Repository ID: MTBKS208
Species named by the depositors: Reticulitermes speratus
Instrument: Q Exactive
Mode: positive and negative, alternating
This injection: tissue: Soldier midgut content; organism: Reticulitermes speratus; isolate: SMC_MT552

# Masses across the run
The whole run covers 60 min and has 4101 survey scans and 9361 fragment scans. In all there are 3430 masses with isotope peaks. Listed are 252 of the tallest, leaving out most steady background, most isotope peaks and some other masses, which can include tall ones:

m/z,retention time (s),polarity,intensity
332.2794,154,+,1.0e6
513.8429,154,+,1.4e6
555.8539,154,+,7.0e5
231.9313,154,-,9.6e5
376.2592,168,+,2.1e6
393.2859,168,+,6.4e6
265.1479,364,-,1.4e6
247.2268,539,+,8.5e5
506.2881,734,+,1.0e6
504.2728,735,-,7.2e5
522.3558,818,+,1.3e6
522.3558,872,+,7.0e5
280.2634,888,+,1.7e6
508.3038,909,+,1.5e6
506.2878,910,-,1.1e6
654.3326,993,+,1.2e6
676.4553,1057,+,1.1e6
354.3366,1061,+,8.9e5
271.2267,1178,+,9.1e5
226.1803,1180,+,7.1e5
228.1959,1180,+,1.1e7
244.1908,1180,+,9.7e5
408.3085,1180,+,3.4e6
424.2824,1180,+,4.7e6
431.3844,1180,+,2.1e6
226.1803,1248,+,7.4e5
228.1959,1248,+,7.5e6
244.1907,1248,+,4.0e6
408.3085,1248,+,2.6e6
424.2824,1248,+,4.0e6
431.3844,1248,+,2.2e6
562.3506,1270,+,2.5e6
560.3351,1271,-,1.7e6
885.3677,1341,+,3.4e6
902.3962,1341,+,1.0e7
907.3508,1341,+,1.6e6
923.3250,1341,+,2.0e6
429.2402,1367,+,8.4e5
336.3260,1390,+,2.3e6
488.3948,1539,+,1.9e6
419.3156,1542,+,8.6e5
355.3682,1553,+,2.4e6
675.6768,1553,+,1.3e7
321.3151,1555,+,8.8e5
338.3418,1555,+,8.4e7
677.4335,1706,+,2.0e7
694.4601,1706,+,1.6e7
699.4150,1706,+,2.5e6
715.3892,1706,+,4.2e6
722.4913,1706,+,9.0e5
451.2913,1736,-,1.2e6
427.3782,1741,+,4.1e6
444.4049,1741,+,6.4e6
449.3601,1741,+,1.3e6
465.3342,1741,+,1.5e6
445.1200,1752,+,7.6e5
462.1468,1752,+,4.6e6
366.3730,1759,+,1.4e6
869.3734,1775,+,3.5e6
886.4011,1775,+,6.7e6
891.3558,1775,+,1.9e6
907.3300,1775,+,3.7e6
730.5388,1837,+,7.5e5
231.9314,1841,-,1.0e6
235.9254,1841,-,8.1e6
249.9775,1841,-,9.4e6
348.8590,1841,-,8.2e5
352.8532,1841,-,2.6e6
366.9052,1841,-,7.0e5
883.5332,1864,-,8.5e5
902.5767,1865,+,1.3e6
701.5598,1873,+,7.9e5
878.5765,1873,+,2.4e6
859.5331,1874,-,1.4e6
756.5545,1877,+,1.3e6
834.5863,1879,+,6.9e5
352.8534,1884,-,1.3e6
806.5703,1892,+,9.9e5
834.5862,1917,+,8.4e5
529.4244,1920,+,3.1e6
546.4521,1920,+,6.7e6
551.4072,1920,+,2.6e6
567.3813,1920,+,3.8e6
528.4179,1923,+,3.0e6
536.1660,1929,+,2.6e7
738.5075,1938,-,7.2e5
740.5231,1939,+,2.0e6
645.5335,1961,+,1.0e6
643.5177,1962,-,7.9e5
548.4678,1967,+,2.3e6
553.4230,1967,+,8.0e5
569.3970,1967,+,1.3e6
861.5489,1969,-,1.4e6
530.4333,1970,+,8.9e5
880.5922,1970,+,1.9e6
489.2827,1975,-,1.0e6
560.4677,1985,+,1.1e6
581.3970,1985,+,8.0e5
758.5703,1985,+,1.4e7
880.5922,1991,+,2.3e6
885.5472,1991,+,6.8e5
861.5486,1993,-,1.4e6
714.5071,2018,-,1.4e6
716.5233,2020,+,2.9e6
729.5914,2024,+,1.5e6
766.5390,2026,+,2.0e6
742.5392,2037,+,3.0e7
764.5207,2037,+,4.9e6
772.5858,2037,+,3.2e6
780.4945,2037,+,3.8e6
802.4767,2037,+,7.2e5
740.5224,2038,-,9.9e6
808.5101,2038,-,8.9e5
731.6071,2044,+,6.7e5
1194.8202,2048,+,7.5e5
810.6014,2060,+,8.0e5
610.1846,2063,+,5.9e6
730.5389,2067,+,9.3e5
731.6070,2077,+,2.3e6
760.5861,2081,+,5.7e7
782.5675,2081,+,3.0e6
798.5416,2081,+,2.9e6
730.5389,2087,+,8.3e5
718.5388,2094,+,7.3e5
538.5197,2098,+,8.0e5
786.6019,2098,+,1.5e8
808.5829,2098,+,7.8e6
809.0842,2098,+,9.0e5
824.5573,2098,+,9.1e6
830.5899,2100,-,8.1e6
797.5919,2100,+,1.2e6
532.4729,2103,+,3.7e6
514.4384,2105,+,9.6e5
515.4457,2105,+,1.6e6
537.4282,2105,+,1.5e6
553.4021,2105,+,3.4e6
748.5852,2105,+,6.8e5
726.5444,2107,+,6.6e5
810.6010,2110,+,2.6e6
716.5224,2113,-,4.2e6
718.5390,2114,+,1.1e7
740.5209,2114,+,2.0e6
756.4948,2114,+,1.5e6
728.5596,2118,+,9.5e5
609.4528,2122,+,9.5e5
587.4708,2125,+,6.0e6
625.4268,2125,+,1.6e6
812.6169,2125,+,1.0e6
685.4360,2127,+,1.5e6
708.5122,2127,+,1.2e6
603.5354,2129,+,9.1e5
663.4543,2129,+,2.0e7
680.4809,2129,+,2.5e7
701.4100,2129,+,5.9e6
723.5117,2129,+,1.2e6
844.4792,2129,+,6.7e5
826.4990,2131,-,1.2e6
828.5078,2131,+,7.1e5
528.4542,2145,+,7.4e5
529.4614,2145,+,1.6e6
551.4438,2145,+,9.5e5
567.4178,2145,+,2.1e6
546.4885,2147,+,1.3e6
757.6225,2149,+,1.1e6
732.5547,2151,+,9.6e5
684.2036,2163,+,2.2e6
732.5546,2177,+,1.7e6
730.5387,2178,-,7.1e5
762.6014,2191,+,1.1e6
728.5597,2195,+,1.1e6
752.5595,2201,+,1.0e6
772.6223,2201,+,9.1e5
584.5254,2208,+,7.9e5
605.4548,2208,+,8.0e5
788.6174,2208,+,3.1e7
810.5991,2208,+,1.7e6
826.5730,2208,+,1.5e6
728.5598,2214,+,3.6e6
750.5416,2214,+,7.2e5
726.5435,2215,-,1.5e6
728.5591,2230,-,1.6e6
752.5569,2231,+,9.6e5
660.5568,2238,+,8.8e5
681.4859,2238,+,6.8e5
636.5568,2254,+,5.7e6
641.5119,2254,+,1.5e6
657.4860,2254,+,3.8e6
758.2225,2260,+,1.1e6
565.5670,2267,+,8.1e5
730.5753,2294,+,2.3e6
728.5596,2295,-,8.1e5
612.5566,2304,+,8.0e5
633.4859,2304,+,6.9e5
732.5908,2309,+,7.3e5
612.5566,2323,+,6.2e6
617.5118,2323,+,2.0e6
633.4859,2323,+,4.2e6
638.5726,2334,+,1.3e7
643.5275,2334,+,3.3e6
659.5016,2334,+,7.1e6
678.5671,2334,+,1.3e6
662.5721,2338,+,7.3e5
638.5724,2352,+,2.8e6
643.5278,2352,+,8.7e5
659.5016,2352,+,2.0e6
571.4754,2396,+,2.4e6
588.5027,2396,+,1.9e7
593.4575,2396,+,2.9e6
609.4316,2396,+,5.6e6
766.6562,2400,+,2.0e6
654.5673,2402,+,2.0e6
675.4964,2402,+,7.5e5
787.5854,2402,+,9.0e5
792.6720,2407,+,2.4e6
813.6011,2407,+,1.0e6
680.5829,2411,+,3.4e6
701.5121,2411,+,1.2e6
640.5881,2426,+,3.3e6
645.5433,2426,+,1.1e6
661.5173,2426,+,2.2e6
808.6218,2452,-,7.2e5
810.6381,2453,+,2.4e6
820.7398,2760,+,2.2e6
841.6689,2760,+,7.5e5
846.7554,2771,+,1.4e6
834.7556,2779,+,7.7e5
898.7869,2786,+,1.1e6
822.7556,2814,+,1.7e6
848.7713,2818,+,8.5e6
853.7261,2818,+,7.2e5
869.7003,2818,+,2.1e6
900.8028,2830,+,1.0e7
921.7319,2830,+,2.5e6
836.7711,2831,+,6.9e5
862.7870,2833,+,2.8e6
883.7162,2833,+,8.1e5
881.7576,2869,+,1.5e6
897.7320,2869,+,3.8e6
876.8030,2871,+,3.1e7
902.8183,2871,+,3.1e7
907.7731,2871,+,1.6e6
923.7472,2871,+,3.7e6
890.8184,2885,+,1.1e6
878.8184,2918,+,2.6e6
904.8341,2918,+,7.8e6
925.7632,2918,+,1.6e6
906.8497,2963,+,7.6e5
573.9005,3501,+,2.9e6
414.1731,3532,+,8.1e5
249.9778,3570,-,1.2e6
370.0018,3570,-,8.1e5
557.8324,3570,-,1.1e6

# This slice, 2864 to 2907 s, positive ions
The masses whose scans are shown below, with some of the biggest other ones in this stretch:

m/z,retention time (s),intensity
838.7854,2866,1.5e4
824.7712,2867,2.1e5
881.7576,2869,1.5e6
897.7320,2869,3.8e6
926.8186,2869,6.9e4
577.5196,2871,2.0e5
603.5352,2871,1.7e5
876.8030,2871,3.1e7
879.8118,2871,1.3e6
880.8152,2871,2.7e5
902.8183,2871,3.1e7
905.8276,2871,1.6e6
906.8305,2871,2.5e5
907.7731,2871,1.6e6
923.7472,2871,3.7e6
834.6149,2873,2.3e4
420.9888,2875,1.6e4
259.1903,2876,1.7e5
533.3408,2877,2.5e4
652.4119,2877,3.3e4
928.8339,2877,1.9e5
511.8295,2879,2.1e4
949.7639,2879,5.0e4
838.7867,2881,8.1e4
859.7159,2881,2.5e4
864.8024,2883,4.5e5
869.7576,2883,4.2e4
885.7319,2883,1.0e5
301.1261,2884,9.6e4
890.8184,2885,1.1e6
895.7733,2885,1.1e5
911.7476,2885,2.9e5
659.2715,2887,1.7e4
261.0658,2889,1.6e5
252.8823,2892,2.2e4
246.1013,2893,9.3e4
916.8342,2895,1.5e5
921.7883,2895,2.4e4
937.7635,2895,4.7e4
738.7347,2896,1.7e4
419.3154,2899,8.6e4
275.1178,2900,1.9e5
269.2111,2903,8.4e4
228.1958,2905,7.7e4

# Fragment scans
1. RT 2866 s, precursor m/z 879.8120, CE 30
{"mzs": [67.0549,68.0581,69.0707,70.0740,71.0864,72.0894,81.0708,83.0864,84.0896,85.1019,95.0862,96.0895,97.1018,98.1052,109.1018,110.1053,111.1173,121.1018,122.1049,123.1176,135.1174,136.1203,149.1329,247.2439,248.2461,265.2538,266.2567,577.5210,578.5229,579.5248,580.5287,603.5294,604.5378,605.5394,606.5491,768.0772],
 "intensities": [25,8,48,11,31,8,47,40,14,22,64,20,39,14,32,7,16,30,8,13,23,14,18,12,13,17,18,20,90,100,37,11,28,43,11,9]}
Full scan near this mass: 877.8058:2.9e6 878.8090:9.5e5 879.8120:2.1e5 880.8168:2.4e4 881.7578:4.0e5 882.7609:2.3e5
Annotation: Ion formula C54H107N2O6+; adduct and structure open. Another ion of the same compound would help confirm this. (p = 0.94).
Peaks:
- 67.0549 = C5H7+
- 69.0707 = C5H9+
- 71.0864 = C5H11+
- 81.0708 = C6H9+
- 83.0864 = C6H11+
- 85.1019 = C6H13+
- 95.0862 = C7H11+
- 97.1018 = C7H13+
- 109.1018 = C8H13+
- 111.1173 = C8H15+
- 121.1018 = C9H13+
- 123.1176 = C9H15+
- 135.1174 = C10H15+
- 149.1329 = C11H17+
- 265.2538 = C18H33O+
- 577.5210 = C37H69O4+
- 605.5394 = C38H71NO4+•
- 606.5491 = C38H72NO4+

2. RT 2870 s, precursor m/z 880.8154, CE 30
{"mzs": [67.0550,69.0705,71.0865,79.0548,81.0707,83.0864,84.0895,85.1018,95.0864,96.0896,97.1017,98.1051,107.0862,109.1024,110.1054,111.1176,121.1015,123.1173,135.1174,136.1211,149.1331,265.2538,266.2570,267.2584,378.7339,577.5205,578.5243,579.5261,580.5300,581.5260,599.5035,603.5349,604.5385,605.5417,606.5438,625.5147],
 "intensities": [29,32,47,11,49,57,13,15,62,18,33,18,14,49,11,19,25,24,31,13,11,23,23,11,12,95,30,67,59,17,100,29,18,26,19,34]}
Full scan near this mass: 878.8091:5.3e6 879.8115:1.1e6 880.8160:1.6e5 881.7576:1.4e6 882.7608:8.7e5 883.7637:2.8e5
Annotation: Formula: undetermined. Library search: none.

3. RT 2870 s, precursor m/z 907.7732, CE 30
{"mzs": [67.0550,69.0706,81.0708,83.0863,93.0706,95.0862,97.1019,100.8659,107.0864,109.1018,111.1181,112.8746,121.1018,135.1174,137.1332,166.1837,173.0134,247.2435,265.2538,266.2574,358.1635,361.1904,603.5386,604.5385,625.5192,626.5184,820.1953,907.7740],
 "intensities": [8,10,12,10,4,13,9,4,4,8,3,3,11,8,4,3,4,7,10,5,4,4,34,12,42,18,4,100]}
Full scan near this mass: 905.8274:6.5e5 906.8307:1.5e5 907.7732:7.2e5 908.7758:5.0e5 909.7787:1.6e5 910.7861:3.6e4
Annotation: Tentative: TG 54:3 (C57H104O6, [M+Na]+). Sum composition; the individual chains are not resolved. Belongs to triacylglycerol.
Peaks:
- 69.0706 = C5H9+
- 81.0708 = C6H9+
- 83.0863 = C6H11+
- 93.0706 = C7H9+
- 95.0862 = C7H11+
- 97.1019 = C7H13+
- 107.0864 = C8H11+
- 109.1018 = C8H13+
- 111.1181 = C8H15+
- 121.1018 = C9H13+
- 135.1174 = C10H15+
- 137.1332 = C10H17+
- 247.2435 = C18H31+
- 265.2538 = C18H33O+
- 907.7740 = C57H104NaO6+ (precursor)

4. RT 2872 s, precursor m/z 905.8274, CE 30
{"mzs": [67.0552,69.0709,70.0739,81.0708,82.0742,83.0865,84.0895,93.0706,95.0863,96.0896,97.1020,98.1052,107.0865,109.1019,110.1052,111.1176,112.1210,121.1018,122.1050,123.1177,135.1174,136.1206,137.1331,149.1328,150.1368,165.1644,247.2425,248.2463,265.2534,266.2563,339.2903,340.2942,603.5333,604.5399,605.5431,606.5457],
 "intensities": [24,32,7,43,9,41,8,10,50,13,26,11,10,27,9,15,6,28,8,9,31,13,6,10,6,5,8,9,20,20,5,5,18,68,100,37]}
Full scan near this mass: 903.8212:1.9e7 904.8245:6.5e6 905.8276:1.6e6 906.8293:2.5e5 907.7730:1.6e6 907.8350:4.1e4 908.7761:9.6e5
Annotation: Tentative composition C56H109N2O6+. Another ion of the same compound would help confirm this. (p = 0.84).
Peaks:
- 67.0552 = C5H7+
- 69.0709 = C5H9+
- 81.0708 = C6H9+
- 83.0865 = C6H11+
- 93.0706 = C7H9+
- 95.0863 = C7H11+
- 97.1020 = C7H13+
- 107.0865 = C8H11+
- 109.1019 = C8H13+
- 111.1176 = C8H15+
- 121.1018 = C9H13+
- 123.1177 = C9H15+
- 135.1174 = C10H15+
- 137.1331 = C10H17+
- 149.1328 = C11H17+
- 165.1644 = C12H21+
- 247.2425 = C18H31+
- 265.2534 = C18H33O+
- 339.2903 = C21H39O3+
- 603.5333 = C34H71N2O6+

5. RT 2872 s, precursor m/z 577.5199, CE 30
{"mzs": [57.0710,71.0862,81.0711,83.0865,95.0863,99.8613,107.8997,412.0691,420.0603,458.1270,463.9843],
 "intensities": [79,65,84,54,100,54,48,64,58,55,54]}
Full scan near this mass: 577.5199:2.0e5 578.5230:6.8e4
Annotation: Tentative composition C37H69O4+.
Peaks:
- 57.0710 = C4H9+
- 71.0862 = C5H11+
- 81.0711 = C6H9+
- 83.0865 = C6H11+
- 95.0863 = C7H11+

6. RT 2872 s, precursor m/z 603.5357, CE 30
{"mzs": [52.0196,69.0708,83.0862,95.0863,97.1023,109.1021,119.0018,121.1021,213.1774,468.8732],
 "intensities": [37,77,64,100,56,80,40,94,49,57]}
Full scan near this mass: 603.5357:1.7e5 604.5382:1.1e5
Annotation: Likely formula C39H72O5 ([M+H-H2O]+, ion C39H71O4+). This scan alone may not settle the call. (p = 0.88).
Peaks:
- 69.0708 = C5H9+
- 83.0862 = C6H11+
- 95.0863 = C7H11+
- 97.1023 = C7H13+
- 109.1021 = C8H13+
- 121.1021 = C9H13+

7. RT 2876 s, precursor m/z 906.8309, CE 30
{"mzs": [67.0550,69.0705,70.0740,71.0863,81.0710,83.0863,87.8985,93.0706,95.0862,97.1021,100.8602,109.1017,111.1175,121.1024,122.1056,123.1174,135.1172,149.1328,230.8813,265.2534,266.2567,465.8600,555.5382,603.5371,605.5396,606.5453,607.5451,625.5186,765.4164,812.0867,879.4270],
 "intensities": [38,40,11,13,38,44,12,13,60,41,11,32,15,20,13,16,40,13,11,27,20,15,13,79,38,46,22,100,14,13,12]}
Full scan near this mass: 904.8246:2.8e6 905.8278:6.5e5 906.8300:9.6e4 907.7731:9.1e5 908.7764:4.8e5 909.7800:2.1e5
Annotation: Formula: undetermined. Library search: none.

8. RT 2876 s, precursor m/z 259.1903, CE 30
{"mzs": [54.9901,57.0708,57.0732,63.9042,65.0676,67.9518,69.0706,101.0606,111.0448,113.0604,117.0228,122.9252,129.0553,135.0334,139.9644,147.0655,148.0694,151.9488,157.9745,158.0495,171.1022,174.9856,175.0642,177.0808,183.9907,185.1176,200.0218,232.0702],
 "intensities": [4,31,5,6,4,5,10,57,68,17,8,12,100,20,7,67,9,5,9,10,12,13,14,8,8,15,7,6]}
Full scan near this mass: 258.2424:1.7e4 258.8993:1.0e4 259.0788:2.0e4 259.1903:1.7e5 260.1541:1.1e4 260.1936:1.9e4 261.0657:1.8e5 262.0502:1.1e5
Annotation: [M+H]+ of C14H26O4; best candidate, uncertain: dibutyladipate, CCCCOC(=O)CCCCC(=O)OCCCC. (p = 0.54). Likely class: Fatty Acyls.
Peaks:
- 57.0708 = C4H9+
- 69.0706 = C5H9+
- 101.0606 = C5H9O2+
- 111.0448 = C6H7O2+
- 113.0604 = C6H9O2+
- 129.0553 = C6H9O3+
- 147.0655 = C6H11O4+
- 171.1022 = C9H15O3+ (loss of C5H12O)
- 185.1176 = C10H17O3+ (loss of C4H10O)
Ranked candidates for C14H26O4 [M+H]+:
- dibutyladipate, CCCCOC(=O)CCCCC(=O)OCCCC: 0.54
- Diisobutyl adipate, CC(C)COC(=O)CCCCC(=O)OCC(C)C: 0.19
- not listed: 0.27

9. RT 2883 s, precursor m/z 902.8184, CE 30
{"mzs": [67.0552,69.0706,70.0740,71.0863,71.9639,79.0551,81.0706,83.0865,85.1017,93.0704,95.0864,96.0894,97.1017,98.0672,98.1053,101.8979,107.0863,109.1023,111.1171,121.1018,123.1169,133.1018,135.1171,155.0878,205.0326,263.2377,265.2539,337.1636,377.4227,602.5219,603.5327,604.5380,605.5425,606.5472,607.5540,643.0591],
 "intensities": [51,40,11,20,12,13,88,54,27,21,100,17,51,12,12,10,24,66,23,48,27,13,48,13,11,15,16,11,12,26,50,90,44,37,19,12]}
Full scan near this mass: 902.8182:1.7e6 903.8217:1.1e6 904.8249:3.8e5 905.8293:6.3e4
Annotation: This mass peaks at the same time as that of scan 3, and together they fit one molecule, C57H104O6, as [M+Na]+ there and [M+NH4]+ here. The ion is then C57H108NO6+.
Peaks:
- 67.0552 = C5H7+
- 69.0706 = C5H9+
- 71.0863 = C5H11+
- 79.0551 = C6H7+
- 81.0706 = C6H9+
- 83.0865 = C6H11+
- 85.1017 = C6H13+
- 93.0704 = C7H9+
- 95.0864 = C7H11+
- 97.1017 = C7H13+
- 107.0863 = C8H11+
- 109.1023 = C8H13+
- 111.1171 = C8H15+
- 121.1018 = C9H13+
- 123.1169 = C9H15+
- 133.1018 = C10H13+
- 135.1171 = C10H15+
- 263.2377 = C18H31O+
- 265.2539 = C18H33O+
- 606.5472 = C38H72NO4+

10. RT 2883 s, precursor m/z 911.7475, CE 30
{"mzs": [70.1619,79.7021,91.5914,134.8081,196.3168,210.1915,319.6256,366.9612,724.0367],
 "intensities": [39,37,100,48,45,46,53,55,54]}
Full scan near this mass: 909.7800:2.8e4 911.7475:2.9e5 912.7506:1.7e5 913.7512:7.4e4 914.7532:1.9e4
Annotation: Ion formula C56H104KO6+; adduct and structure open. Another ion of the same compound would help confirm this. Much of the strong signal is not assigned to this ion.

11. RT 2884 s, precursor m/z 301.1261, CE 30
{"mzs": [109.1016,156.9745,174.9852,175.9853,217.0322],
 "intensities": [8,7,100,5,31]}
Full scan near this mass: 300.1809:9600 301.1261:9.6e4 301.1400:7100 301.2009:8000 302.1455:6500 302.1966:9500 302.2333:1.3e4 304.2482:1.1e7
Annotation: Formula candidates: C12H22NaO7+, score 0.24; C18H21O2S+, score 0.11. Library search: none.

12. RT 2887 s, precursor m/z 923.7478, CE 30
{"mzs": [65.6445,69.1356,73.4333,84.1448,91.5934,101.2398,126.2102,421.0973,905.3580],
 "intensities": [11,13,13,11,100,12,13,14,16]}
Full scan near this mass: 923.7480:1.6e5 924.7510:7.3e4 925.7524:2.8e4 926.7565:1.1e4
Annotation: This mass peaks at the same time as that of scan 3, and together they fit one molecule, C57H104O6, as [M+Na]+ there and [M+K]+ here. That would make the ion C57H104KO6+.

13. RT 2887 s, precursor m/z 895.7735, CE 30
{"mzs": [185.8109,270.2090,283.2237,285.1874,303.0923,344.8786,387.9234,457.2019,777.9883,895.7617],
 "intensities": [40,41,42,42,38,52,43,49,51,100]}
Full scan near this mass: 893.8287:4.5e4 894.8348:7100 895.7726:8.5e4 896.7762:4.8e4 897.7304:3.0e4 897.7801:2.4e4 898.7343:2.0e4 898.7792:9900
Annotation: Appears at about the same time as scan 10, and together they fit one molecule, C56H104O6, as [M+K]+ there and [M+Na]+ here. That would make the ion C56H104NaO6+.

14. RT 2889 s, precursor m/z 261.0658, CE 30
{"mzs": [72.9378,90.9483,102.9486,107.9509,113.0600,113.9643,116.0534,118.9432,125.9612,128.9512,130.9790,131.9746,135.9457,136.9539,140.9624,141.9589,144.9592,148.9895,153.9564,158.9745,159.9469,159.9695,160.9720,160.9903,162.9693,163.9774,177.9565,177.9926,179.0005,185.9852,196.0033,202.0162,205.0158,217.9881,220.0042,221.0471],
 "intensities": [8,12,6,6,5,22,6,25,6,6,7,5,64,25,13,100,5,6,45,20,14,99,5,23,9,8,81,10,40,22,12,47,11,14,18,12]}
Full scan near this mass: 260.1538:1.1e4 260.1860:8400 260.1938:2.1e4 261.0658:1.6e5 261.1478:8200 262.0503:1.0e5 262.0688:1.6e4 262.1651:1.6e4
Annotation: Likely iron adduct ion: FeC9H19NO4+. (p = 0.83)

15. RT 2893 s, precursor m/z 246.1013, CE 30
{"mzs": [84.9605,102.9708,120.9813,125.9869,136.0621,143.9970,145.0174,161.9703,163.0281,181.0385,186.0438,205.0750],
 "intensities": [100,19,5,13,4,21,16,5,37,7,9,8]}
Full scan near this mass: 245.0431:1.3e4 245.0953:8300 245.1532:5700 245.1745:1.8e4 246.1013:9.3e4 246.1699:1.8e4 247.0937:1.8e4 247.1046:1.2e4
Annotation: Likely calcium adduct ion: CaC9H20NO4+. (p = 0.85)

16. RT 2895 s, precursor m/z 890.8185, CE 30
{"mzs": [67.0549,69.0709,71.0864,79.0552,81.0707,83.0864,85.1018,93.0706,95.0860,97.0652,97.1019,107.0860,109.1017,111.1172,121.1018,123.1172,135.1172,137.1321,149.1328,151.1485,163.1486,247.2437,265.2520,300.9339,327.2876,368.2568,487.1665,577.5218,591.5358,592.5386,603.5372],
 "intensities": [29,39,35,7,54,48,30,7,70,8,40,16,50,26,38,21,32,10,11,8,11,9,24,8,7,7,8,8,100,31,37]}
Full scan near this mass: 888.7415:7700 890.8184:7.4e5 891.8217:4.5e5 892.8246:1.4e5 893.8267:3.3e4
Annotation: Comes out with scan 10, and together they fit one molecule, C56H104O6, as [M+K]+ there and [M+NH4]+ here. Lipid: TG 53:2 (C56H104O6, [M+NH4]+). Only the total of carbons and double bonds is known.
Peaks:
- 67.0549 = C5H7+
- 69.0709 = C5H9+
- 71.0864 = C5H11+
- 79.0552 = C6H7+
- 81.0707 = C6H9+
- 83.0864 = C6H11+
- 85.1018 = C6H13+
- 93.0706 = C7H9+
- 95.0860 = C7H11+
- 97.0652 = C6H9O+
- 97.1019 = C7H13+
- 107.0860 = C8H11+
- 109.1017 = C8H13+
- 111.1172 = C8H15+
- 121.1018 = C9H13+
- 123.1172 = C9H15+
- 135.1172 = C10H15+
- 137.1321 = C10H17+
- 149.1328 = C11H17+
- 151.1485 = C11H19+
- 163.1486 = C12H19+
- 247.2437 = C18H31+
- 577.5218 = C37H69O4+
- 591.5358 = C38H71O4+
- 603.5372 = C39H71O4+

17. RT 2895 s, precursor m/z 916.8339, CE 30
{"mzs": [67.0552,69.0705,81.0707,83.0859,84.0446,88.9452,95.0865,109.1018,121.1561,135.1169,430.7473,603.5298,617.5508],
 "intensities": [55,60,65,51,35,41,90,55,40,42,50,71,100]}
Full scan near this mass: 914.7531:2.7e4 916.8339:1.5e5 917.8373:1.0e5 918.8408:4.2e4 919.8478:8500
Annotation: Tentative composition C58H110NO6+. (p = 0.78). Likely class: Glycerolipids.
Peaks:
- 67.0552 = C5H7+
- 69.0705 = C5H9+
- 81.0707 = C6H9+
- 83.0859 = C6H11+
- 95.0865 = C7H11+
- 109.1018 = C8H13+
- 135.1169 = C10H15+
- 617.5508 = C40H73O4+

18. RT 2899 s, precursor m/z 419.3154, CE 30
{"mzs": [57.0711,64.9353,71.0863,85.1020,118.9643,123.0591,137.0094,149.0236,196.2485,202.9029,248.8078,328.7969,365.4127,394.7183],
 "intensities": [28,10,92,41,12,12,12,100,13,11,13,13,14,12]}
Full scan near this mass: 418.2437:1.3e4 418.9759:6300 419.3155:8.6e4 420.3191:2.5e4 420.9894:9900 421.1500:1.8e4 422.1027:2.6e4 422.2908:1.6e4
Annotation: Likely formula C26H42O4 ([M+H]+, ion C26H43O4+). The call may need more than this one scan. (p = 0.71).
Peaks:
- 71.0863 = C5H11+
- 85.1020 = C6H13+
- 149.0236 = C8H5O3+

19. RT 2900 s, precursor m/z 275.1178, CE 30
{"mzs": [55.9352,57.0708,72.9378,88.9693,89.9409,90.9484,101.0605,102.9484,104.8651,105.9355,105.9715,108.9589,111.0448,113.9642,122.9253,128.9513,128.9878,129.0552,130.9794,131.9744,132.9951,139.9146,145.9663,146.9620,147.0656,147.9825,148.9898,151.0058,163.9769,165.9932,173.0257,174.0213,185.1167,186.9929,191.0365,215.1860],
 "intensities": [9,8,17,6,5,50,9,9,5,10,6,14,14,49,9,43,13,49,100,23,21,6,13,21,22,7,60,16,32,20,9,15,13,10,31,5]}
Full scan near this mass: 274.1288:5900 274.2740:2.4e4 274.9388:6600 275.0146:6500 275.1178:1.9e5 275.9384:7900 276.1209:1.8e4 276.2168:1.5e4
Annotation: Likely iron adduct ion: FeC11H25NO3+. (p = 0.91)

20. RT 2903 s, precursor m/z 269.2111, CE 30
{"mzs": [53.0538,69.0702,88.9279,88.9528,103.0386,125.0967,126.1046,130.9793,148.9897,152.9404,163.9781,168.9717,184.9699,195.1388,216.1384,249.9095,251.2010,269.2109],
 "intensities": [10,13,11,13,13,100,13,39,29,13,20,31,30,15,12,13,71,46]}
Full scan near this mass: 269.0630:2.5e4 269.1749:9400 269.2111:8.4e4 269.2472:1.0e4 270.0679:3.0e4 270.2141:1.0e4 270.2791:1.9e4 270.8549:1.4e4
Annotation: Tentative composition C16H29O3+. Another ion of the same compound would help confirm this. (p = 0.87).
Peaks:
- 69.0702 = C5H9+
- 103.0386 = C4H7O3+
- 125.0967 = C8H13O+
- 195.1388 = C12H19O2+ (loss of C4H10O)
- 251.2010 = C16H27O2+ (loss of H2O)
- 269.2109 = C16H29O3+ (precursor)

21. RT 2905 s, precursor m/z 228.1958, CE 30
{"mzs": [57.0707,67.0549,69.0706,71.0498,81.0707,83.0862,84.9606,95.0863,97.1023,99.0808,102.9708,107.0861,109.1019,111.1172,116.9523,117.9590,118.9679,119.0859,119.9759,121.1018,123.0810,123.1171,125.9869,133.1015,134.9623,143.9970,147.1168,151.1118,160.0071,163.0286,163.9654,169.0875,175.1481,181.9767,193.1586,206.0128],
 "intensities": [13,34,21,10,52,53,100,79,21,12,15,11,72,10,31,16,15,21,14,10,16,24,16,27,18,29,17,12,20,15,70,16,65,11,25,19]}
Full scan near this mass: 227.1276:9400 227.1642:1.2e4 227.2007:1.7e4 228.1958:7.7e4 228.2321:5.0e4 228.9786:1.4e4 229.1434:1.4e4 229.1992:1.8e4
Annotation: Ion formula C13H26NO2+; adduct and structure open. (p = 1.00) The spectrum may be mixed.
Peaks:
- 57.0707 = C4H9+
- 67.0549 = C5H7+
- 69.0706 = C5H9+
- 71.0498 = C4H7O+
- 81.0707 = C6H9+
- 83.0862 = C6H11+
- 95.0863 = C7H11+
- 97.1023 = C7H13+
- 99.0808 = C6H11O+
- 107.0861 = C8H11+
- 109.1019 = C8H13+
- 111.1172 = C8H15+
- 119.0859 = C9H11+
- 121.1018 = C9H13+
- 123.0810 = C8H11O+
- 123.1171 = C9H15+
- 133.1015 = C10H13+
- 147.1168 = C11H15+
- 151.1118 = C10H15O+
- 175.1481 = C13H19+ (loss of 2 H2O + NH3)
- 193.1586 = C13H21O+ (loss of H2O + NH3)

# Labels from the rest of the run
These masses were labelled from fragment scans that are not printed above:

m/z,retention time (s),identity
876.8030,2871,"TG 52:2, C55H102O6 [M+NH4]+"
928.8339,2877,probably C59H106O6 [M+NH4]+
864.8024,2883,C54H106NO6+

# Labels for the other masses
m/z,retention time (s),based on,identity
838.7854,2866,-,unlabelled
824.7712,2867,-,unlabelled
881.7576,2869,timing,probably [M+Na]+ of the molecule that gives 876.8030 (TG 52:2)
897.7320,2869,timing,probably [M+K]+ of the molecule that gives 876.8030 (TG 52:2)
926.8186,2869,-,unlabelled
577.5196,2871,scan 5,tentatively C37H69O4+
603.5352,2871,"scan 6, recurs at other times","probably C39H72O5 [M+H-H2O]+ (perhaps background, or a peak's tail)"
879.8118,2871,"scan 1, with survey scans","probably an isotope peak of 876.8030, and not the ion that its scan alone suggests"
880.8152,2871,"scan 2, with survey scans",probably an isotope peak of 876.8030
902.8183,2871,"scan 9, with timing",probably [M+NH4]+ of the molecule that gives 907.7731 (tentatively TG 54:3 or an isomer)
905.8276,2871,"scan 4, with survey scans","probably an isotope peak of 902.8183, and not the ion that its scan alone suggests"
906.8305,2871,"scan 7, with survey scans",probably an isotope peak of 902.8183
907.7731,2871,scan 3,"tentatively TG 54:3 or an isomer, C57H104O6 [M+Na]+"
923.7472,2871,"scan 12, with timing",probably [M+K]+ of the molecule that gives 907.7731 (tentatively TG 54:3 or an isomer)
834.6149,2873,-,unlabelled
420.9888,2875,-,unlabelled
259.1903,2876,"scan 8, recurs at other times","tentatively dibutyladipate, C14H26O4 [M+H]+, usually a lab contaminant (perhaps background, or a peak's tail)"
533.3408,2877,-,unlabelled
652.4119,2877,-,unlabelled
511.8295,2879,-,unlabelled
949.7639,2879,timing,probably [M+K]+ of the molecule that gives 928.8339 (C59H106O6)
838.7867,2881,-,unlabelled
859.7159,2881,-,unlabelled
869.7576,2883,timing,probably [M+Na]+ of the molecule that gives 864.8024 (C54H102O6)
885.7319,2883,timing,probably [M+K]+ of the molecule that gives 864.8024 (C54H102O6)
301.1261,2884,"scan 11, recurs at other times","unlabelled (perhaps background, or a peak's tail)"
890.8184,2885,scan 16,"TG 53:2, C56H104O6 [M+NH4]+"
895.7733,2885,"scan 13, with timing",probably [M+Na]+ of the molecule that gives 890.8184 (TG 53:2)
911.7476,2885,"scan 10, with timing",probably [M+K]+ of the molecule that gives 890.8184 (TG 53:2)
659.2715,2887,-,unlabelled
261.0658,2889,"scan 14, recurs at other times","probably an iron adduct ion (perhaps background, or a peak's tail)"
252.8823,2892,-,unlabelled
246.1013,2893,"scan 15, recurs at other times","probably a calcium adduct ion (perhaps background, or a peak's tail)"
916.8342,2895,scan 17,"tentatively C58H110NO6+, which with 921.7883 and 937.7635 fits [M+NH4]+ of C58H106O6"
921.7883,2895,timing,probably [M+Na]+ of the molecule that gives 916.8342 (tentatively C58H106O6)
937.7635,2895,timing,probably [M+K]+ of the molecule that gives 916.8342 (tentatively C58H106O6)
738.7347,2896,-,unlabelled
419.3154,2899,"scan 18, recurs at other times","probably C26H42O4 [M+H]+ (perhaps background, or a peak's tail)"
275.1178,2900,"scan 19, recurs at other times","probably an iron adduct ion (perhaps background, or a peak's tail)"
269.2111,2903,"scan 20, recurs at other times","tentatively C16H29O3+ (perhaps background, or a peak's tail)"
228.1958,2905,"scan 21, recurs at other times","C13H26NO2+ (the spectrum may be mixed) (perhaps background, or a peak's tail)"

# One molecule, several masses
- At 2871 s, 3 masses probably come from one molecule, TG 52:2 (C55H102O6): 876.8030 [M+NH4]+, 881.7576 [M+Na]+ and 897.7320 [M+K]+.
- At 2871 s, 3 masses probably come from one molecule, tentatively TG 54:3 or an isomer (C57H104O6): 907.7731 [M+Na]+, 902.8183 [M+NH4]+ and 923.7472 [M+K]+.
- At 2877 s, 2 masses probably come from one molecule, C59H106O6: 928.8339 [M+NH4]+ and 949.7639 [M+K]+.
- At 2883 s, 3 masses probably come from one molecule, C54H102O6: 864.8024 [M+NH4]+, 869.7576 [M+Na]+ and 885.7319 [M+K]+.
- At 2885 s, 3 masses probably come from one molecule, TG 53:2 (C56H104O6): 890.8184 [M+NH4]+, 895.7733 [M+Na]+ and 911.7476 [M+K]+.
- At 2895 s, 3 masses probably come from one molecule, C58H106O6: 916.8342 [M+NH4]+, 921.7883 [M+Na]+ and 937.7635 [M+K]+.